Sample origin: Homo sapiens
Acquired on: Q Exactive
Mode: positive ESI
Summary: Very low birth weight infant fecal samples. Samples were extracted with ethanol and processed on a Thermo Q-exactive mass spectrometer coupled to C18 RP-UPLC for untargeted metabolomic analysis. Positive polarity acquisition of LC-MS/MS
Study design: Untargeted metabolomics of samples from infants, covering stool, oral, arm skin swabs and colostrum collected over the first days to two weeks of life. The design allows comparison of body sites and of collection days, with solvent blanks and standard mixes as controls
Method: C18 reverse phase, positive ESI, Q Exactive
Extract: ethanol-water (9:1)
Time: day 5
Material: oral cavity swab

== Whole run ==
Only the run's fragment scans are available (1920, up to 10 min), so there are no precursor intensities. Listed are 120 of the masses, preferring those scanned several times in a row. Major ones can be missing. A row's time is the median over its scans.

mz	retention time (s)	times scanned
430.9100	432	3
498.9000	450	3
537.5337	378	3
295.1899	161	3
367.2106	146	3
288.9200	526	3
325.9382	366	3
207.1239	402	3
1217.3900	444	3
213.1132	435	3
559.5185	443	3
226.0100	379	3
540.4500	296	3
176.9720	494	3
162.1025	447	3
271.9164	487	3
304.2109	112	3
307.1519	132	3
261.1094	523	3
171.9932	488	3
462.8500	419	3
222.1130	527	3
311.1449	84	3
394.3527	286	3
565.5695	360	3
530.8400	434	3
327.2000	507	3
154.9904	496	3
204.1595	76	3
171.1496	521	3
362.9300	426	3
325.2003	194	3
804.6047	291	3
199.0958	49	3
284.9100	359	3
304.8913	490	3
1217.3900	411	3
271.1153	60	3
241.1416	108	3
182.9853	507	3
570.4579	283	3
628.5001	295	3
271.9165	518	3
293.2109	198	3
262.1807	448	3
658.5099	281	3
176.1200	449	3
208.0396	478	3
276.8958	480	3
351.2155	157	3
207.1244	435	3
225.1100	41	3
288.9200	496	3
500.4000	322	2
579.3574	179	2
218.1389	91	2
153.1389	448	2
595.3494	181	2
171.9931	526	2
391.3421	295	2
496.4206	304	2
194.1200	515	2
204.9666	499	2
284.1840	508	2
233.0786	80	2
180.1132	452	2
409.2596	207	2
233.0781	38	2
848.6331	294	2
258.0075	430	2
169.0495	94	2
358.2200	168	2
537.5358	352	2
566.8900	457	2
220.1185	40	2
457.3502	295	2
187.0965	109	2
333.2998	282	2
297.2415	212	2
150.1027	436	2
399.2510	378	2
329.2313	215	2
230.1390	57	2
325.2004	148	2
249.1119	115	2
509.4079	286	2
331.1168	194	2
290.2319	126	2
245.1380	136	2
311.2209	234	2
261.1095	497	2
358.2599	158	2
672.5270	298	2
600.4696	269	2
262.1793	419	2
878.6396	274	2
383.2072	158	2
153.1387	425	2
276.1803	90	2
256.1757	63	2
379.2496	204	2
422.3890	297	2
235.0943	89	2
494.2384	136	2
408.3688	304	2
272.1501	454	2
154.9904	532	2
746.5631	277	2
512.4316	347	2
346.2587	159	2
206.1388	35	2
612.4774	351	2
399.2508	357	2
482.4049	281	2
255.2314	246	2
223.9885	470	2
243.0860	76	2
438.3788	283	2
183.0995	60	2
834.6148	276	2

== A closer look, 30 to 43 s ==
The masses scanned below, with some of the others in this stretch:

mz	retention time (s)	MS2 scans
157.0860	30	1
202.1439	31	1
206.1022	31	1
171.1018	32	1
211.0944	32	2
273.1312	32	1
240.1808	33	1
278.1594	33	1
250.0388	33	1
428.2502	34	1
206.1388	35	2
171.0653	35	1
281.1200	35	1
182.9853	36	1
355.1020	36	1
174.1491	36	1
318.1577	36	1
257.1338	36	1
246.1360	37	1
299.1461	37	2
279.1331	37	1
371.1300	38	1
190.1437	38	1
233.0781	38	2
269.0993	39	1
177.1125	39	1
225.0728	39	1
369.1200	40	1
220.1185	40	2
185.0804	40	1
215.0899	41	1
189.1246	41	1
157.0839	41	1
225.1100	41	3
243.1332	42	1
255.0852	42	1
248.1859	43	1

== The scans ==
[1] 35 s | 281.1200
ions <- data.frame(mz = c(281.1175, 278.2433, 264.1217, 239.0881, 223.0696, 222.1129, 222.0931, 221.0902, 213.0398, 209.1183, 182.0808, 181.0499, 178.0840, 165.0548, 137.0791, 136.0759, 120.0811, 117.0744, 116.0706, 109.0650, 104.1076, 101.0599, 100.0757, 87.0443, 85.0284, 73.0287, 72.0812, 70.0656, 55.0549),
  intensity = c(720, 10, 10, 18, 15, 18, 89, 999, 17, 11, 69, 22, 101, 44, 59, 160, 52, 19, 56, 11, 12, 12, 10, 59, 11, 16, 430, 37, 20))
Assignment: Small ions: 116.0706 C5H10NO2+, 87.0443 C4H7O2+, 72.0812 C4H10N+.

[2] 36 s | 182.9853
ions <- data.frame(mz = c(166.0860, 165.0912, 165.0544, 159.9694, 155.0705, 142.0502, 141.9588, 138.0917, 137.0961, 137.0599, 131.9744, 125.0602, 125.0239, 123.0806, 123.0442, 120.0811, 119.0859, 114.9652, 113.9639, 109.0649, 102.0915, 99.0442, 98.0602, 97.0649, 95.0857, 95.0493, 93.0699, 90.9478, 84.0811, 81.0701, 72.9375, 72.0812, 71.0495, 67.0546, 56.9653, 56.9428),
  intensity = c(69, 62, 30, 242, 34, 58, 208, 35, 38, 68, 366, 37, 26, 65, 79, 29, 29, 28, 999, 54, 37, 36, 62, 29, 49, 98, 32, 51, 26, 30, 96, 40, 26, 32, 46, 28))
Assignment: Likely iron adduct ion: FeC5H7N2O2+. A better scan would help confirm this. (p = 0.92)

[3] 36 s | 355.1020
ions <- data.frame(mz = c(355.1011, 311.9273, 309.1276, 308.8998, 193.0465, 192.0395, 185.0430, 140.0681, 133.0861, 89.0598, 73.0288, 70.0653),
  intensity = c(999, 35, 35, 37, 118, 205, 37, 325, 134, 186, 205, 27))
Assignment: Fragments: 193.0465 C8H10NaO4+, 185.0430 C6H10NaO5+, 133.0861 C6H13O3+, 89.0598 C4H9O2+, 73.0288 C3H5O2+. Ion formula probably C14H20NaO9+. (p = 0.82)

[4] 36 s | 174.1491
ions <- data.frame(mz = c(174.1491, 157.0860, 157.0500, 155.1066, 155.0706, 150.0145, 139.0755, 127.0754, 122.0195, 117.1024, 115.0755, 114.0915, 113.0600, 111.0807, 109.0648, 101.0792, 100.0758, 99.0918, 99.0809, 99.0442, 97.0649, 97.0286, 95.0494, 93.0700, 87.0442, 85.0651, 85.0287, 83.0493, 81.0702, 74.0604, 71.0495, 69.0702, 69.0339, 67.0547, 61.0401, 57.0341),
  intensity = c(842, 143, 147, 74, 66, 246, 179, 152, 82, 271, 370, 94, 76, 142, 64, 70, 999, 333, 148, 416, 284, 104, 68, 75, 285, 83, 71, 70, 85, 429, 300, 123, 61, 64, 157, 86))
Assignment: Mass differences fit C3H9N to 115.0755. Assigned ions: 115.0755 C6H11O2+, 100.0758 C5H10NO+, 74.0604 C3H8NO+. Ion C9H20NO2+, likely [M+H]+ of C9H19NO2; structure open. (p = 0.78).
Possible structures (probability):
CC1(C)CC(O)CC(C)(C)N1O as [M+H]+, p=23%
4-Hydroxynonenal, CCCCCC(O)C=CC=O as [M+NH4]+, p=4%
not listed, p=73%

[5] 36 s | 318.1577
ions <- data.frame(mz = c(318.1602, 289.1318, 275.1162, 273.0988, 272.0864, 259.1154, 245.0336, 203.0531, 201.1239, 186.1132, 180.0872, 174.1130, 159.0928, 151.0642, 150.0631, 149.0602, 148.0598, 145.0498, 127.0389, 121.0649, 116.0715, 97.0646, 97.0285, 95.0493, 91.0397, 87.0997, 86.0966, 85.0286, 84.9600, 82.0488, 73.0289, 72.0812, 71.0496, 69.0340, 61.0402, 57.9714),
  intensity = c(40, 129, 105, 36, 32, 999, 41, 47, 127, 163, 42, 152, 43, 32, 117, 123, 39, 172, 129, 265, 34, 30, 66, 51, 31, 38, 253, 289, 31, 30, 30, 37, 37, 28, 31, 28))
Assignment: Small ions: 86.0966 C5H12N+, 85.0286 C4H5O2+. Possible markers: 86.0966 (leucine or isoleucine immonium).

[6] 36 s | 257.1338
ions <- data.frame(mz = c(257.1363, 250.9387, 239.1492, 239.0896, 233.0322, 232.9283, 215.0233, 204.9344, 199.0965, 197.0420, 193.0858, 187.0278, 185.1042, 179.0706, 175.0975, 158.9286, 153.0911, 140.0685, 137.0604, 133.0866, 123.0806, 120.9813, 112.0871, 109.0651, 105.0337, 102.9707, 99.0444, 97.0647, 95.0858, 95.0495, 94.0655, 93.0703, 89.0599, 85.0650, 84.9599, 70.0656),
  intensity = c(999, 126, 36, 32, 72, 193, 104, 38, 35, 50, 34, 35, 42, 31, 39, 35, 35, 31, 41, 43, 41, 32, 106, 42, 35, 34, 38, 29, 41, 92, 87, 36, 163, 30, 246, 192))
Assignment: Small ions: 95.0858 C7H11+, 94.0655 C6H8N+, 93.0703 C7H9+, 89.0599 C4H9O2+, 70.0656 C4H8N+. Possible markers: 89.0599 (polyethylene glycol unit), 70.0656 (proline immonium).

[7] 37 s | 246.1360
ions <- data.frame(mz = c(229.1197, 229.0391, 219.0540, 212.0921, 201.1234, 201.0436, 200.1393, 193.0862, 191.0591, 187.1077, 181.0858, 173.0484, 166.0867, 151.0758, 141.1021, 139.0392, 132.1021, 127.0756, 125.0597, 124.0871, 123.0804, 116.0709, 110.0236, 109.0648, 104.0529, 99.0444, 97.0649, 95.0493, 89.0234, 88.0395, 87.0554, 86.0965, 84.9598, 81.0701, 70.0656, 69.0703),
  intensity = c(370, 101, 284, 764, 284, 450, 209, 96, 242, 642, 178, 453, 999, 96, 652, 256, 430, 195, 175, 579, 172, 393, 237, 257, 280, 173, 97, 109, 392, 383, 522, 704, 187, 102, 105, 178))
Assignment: Small ions: 87.0554 C3H7N2O+, 86.0965 C5H12N+, 81.0701 C6H9+, 70.0656 C4H8N+, 69.0703 C5H9+. Possible markers: 86.0965 (leucine or isoleucine immonium).

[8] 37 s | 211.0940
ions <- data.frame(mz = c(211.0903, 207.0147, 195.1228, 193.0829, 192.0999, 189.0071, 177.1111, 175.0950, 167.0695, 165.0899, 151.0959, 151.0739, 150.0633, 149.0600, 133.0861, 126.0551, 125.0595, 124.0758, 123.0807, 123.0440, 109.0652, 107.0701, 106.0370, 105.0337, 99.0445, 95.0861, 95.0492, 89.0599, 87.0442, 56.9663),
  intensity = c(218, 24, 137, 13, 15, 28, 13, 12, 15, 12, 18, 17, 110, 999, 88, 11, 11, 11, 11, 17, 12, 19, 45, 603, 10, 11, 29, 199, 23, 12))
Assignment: The ion is C9H16NaO4+. This ion alone may not settle the call.

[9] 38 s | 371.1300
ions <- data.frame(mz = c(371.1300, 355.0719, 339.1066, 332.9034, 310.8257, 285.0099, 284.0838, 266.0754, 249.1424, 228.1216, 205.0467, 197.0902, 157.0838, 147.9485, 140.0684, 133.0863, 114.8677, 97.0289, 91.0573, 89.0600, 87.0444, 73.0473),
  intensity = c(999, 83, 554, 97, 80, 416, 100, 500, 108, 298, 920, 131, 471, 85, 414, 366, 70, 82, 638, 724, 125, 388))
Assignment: Small ions: 89.0600 C4H9O2+, 87.0444 C4H7O2+. Possible markers: 89.0600 (polyethylene glycol unit).

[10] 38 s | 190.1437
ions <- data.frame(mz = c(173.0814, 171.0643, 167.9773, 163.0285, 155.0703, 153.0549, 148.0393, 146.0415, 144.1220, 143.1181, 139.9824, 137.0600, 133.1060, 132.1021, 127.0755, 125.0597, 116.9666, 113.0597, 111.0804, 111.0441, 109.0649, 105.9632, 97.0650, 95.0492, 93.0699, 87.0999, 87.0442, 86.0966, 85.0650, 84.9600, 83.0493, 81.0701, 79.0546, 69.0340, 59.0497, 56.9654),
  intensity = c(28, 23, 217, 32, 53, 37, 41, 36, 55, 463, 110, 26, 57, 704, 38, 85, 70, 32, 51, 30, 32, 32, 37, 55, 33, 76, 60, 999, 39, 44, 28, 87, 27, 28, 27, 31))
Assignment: Ion formula probably C9H20NO3+. (p = 0.86)

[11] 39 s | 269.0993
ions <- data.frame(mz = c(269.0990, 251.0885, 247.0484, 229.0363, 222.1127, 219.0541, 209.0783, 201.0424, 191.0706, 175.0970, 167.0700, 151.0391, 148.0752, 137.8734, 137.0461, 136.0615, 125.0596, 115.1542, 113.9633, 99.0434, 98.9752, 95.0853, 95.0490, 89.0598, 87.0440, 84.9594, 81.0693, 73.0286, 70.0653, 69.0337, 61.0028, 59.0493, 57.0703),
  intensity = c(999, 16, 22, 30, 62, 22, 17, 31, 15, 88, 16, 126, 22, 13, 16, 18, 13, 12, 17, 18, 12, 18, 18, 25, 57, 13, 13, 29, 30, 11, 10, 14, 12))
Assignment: Mass differences fit H2O to 251.0885, C2H4O2 to 209.0783. Small ions: 95.0853 C7H11+, 89.0598 C4H9O2+, 87.0440 C4H7O2+, 73.0286 C3H5O2+, 70.0653 C4H8N+. Possible markers: 89.0598 (polyethylene glycol unit), 70.0653 (proline immonium).

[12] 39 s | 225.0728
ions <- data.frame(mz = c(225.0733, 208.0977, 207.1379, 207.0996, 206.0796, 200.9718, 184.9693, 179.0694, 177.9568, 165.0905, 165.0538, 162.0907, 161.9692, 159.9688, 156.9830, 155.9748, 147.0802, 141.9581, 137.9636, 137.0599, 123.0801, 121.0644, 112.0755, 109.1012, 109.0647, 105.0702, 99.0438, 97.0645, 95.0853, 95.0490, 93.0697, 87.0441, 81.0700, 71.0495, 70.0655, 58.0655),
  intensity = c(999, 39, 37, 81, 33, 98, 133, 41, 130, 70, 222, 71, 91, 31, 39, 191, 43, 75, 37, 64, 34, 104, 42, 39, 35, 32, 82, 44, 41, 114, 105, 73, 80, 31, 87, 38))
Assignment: Small ions: 95.0853 C7H11+, 93.0697 C7H9+, 87.0441 C4H7O2+, 81.0700 C6H9+.

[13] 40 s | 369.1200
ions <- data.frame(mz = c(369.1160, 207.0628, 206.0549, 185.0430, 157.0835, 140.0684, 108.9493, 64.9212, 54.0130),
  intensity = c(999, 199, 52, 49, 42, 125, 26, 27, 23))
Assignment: Ranked ion formulas (unconfirmed): C18H17N4O5+, score 0.14.

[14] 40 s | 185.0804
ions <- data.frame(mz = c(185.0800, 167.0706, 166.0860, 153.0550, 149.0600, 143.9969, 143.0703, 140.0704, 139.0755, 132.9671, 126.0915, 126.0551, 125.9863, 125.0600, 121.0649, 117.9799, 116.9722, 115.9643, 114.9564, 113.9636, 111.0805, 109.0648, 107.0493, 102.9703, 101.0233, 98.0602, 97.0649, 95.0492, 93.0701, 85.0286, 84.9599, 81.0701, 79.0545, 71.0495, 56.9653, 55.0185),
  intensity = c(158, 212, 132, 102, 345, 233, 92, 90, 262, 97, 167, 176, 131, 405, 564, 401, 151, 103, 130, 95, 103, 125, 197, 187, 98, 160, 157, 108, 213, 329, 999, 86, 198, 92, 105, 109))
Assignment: Mass differences fit 2 H2O to 149.0600, CH2O2 to 139.0755, C2H4O2 to 125.0600, CH2O2 + H2O to 121.0649. Peaks explained: 149.0600 C9H9O2+, 139.0755 C8H11O2+, 125.0600 C7H9O2+, 121.0649 C8H9O+, 93.0701 C7H9+, 85.0286 C4H5O2+. Ion C9H13O4+, likely [M+H]+ of C9H12O4; structure open. (p = 0.77)

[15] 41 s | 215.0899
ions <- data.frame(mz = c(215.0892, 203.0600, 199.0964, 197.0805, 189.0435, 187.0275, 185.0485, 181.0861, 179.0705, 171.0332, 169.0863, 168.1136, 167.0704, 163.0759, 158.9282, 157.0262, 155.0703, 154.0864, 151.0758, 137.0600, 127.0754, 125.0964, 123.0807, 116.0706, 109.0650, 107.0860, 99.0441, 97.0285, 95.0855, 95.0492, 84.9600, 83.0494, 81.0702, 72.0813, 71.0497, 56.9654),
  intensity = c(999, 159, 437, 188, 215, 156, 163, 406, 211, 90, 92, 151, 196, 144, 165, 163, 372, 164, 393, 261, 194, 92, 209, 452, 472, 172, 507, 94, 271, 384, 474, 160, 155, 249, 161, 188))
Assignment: Mass differences fit H2O to 197.0805. Small ions: 107.0860 C8H11+, 95.0855 C7H11+, 81.0702 C6H9+, 72.0813 C4H10N+.

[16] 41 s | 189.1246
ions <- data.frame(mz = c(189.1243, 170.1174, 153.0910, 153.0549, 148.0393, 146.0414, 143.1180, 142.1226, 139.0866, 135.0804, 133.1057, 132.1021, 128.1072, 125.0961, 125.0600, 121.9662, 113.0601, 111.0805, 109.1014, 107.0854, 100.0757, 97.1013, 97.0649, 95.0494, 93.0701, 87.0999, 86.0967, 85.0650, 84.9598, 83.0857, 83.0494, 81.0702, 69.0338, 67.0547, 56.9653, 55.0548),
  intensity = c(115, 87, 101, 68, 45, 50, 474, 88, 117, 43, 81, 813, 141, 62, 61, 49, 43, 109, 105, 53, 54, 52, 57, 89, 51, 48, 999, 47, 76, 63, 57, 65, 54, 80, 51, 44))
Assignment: Peaks explained: 132.1021 C6H14NO2+, 86.0967 C5H12N+. Ion C8H17N2O3+, likely [M+H]+ of C8H16N2O3; structure open. (p = 1.00). Likely class: Carboxylic acids and derivatives.
Possible structures for C8H16N2O3 [M+H]+ (probability):
Gly-Leu, CC(C)CC(NC(=O)CN)C(=O)O, p=46%
not listed, p=54%

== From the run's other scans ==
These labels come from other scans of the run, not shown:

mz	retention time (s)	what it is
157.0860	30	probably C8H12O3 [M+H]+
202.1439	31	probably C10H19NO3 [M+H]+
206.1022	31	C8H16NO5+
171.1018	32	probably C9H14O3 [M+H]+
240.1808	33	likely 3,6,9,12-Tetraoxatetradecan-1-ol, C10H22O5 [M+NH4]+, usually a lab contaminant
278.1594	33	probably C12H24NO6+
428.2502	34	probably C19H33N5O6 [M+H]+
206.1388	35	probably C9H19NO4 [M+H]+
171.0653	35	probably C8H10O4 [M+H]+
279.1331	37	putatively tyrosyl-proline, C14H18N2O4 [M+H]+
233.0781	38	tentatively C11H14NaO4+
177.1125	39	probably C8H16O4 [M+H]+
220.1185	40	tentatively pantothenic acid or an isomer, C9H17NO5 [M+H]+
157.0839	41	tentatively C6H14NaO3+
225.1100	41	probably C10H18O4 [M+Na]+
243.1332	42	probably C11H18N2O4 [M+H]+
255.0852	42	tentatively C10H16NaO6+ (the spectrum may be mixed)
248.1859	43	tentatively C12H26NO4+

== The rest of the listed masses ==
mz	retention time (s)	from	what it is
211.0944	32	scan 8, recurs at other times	probably C9H16NaO4+ (perhaps background, or a peak's tail)
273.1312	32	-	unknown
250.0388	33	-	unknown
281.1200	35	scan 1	unknown
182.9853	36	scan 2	probably an iron adduct ion
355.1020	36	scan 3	tentatively C14H20NaO9+
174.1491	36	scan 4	probably C9H19NO2 [M+H]+
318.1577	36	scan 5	unknown
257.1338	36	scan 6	unknown
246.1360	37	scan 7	unknown
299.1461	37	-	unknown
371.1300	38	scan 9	unknown
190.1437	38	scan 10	tentatively C9H20NO3+
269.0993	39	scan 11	unknown
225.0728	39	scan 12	unknown
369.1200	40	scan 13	unknown
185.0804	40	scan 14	probably C9H12O4 [M+H]+
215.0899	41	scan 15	unknown
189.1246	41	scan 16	probably C8H16N2O3 [M+H]+